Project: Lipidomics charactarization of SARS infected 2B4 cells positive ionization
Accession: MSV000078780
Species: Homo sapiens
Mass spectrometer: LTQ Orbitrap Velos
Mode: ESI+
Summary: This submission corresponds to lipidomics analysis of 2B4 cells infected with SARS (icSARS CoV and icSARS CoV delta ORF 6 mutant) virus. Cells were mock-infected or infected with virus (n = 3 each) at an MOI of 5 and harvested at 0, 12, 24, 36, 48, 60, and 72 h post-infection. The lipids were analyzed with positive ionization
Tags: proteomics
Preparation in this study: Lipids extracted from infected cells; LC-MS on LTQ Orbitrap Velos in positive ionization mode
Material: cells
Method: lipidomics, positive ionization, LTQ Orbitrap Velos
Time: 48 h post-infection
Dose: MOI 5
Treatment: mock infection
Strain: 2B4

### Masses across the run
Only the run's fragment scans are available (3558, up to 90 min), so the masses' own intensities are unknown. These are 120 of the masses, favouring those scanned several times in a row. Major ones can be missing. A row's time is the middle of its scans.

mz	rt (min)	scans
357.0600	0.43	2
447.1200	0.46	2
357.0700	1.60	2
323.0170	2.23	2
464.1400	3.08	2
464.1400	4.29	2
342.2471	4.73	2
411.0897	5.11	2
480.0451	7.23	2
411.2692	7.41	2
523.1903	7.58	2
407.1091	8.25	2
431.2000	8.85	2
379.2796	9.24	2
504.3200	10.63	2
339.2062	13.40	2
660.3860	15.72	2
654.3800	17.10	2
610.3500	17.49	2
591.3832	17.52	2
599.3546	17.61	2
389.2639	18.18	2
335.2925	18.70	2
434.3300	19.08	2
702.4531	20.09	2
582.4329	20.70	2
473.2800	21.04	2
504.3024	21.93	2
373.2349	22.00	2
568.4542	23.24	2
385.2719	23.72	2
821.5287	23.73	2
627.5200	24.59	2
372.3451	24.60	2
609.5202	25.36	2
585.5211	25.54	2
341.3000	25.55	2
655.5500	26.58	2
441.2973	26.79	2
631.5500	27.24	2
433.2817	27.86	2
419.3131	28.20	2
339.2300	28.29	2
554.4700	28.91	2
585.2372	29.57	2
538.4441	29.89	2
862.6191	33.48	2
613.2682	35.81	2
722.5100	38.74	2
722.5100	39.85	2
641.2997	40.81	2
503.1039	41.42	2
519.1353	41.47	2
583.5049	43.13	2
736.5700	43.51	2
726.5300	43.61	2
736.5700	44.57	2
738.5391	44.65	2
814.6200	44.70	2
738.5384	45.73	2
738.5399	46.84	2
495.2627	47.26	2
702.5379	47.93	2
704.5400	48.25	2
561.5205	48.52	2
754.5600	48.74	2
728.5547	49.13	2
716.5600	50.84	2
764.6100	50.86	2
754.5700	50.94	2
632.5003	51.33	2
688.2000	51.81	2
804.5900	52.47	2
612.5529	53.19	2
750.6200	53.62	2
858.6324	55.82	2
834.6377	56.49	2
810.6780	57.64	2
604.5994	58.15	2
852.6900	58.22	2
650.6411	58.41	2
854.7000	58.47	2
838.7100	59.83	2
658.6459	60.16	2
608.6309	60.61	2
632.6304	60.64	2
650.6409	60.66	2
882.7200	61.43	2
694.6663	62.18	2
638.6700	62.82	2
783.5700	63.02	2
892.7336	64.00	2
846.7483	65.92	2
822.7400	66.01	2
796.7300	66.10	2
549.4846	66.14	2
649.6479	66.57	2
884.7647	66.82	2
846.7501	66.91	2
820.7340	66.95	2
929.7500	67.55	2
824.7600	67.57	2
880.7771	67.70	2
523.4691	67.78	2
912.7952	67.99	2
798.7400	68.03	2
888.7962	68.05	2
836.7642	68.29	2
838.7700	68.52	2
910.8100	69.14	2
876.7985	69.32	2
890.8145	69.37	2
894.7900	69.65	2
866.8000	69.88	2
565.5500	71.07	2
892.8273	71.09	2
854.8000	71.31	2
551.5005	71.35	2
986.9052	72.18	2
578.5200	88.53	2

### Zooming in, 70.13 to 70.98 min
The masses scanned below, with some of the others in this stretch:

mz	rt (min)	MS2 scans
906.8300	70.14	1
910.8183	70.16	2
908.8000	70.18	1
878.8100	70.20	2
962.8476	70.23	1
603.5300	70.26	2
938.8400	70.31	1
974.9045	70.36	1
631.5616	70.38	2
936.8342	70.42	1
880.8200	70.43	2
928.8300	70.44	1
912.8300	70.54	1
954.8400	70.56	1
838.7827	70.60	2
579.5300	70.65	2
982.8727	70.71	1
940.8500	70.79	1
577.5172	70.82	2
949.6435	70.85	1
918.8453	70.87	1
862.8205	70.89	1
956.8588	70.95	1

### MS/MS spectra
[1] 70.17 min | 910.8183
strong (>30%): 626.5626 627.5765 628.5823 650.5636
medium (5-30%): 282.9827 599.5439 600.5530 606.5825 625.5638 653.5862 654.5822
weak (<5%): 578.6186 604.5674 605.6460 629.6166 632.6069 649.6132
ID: Best ion formula, uncertain: C59H108NO5+. This scan alone may not settle the call. Confidence 0.76.
Peak assignments: m/z 600.5530 C36H74NO5+ | m/z 626.5626 C42H74O3+• | m/z 628.5823 C38H78NO5+ | m/z 653.5862 C44H77O3+

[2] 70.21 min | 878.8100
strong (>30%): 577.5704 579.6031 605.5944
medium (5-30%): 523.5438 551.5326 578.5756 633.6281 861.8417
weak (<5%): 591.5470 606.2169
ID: Best ion formula, uncertain: C55H108NO6+. This scan alone may not settle the call.

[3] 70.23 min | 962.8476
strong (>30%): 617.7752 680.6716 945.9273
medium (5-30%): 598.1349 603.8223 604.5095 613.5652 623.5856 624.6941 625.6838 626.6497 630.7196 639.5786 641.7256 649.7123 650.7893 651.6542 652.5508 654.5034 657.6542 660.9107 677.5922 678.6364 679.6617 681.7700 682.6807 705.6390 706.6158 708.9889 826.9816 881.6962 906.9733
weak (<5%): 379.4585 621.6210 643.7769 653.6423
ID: Best ion formula, uncertain: C63H112NO5+. Another ion of the same compound would help confirm this.

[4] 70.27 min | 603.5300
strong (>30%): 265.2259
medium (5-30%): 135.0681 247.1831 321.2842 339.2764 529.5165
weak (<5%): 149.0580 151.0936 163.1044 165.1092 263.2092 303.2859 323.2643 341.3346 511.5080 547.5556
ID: The ion is C39H71O4+. This scan alone may not settle the call. Some main peaks are unassigned, so the spectrum may be mixed.

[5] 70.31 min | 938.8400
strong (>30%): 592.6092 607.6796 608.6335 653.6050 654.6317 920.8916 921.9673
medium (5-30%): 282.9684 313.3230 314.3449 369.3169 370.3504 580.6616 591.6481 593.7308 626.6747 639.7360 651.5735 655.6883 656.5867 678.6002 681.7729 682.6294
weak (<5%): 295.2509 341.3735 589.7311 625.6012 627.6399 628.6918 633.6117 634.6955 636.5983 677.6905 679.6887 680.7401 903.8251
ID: Best ion formula, uncertain: C61H110NO5+. What was isolated is the M+2 isotope of that ion.

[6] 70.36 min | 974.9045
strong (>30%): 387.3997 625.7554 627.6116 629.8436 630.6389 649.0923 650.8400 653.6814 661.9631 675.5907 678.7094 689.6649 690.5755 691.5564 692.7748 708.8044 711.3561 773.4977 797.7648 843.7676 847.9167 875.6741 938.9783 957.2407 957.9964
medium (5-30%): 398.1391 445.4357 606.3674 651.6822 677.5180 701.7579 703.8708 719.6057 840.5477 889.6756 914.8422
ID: Best ion formula, uncertain: C62H120NO6+.

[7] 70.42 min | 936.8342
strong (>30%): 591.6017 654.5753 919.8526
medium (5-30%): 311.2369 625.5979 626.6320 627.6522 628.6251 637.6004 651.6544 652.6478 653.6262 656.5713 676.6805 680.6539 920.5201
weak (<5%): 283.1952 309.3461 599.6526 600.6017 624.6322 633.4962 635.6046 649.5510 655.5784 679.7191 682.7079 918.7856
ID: Best ion formula, uncertain: C61H110NO5+. This scan alone may not settle the call.

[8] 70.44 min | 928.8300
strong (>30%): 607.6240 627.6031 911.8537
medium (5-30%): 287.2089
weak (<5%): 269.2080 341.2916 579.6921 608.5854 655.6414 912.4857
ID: Best ion formula, uncertain: C59H110NO6+. Confidence 0.85.
Peak assignments: m/z 627.6031 C43H79O2+

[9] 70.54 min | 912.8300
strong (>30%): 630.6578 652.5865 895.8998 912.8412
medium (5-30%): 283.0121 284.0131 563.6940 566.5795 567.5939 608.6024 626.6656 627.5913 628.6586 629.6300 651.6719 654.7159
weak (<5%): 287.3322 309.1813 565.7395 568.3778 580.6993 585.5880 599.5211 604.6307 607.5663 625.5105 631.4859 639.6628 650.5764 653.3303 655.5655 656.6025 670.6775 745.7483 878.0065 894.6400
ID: Best ion formula, uncertain: C59H110NO5+. This scan alone may not settle the call.

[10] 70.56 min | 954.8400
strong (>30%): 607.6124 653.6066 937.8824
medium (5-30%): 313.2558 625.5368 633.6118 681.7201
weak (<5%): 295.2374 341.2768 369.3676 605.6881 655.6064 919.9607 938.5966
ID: Best ion formula, uncertain: C61H112NO6+. This scan alone may not settle the call. Confidence 0.84.
Peak assignments: m/z 607.6124 C44H79+ | m/z 625.5368 C38H73O6+ | m/z 653.6066 C41H81O5+

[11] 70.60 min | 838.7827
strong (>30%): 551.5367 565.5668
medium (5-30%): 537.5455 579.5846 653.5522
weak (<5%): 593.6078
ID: Best ion formula, uncertain: C52H104NO6+. This scan alone may not settle the call.

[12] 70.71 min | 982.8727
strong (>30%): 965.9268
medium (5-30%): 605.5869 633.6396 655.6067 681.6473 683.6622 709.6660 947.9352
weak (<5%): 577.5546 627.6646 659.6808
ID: Best ion formula, uncertain: C63H116NO6+. Some main peaks are unassigned, so the spectrum may be mixed.

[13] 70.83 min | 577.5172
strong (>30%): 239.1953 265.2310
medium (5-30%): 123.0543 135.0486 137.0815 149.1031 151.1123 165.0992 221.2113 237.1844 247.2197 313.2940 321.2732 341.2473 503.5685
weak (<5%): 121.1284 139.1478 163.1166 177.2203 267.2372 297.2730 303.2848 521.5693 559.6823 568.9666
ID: The ion is C37H69O4+. This scan alone may not settle the call.

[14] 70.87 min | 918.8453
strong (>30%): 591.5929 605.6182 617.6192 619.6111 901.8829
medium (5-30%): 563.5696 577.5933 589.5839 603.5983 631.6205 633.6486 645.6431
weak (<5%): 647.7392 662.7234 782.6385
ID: Best ion formula, uncertain: C58H112NO6+. This scan alone may not settle the call.

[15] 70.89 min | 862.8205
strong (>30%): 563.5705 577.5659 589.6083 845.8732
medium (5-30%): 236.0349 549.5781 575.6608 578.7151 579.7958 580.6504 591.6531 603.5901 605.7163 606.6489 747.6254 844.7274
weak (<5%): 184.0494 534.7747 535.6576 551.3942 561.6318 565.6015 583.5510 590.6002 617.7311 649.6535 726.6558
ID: Best ion formula, uncertain: C55H108NO5+. This scan alone may not settle the call.

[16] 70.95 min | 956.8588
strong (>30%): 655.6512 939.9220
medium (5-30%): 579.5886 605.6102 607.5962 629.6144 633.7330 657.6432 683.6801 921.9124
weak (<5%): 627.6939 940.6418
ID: Best ion formula, uncertain: C61H114NO6+.

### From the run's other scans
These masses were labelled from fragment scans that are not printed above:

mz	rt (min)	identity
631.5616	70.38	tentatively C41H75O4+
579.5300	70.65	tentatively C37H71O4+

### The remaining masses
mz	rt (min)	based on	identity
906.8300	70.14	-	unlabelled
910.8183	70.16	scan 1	tentatively C59H108NO5+
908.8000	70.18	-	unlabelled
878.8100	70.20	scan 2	tentatively C55H108NO6+
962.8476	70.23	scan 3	tentatively C63H112NO5+
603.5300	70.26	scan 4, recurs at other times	probably C39H71O4+ (the spectrum may be mixed) (perhaps background, or a peak's tail)
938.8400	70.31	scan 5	perhaps an isotope peak of C61H110NO5+
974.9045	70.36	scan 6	tentatively C62H120NO6+
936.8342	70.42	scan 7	tentatively C61H110NO5+
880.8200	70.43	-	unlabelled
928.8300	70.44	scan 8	tentatively C59H110NO6+
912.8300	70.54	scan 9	tentatively C59H110NO5+
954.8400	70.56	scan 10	tentatively C61H112NO6+
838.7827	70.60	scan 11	tentatively C52H104NO6+
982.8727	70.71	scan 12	tentatively C63H116NO6+ (the spectrum may be mixed)
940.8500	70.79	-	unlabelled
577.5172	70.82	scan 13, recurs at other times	probably C37H69O4+ (perhaps background, or a peak's tail)
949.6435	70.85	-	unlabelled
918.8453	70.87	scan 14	tentatively C58H112NO6+
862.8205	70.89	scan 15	tentatively C55H108NO5+
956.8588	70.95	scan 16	tentatively C61H114NO6+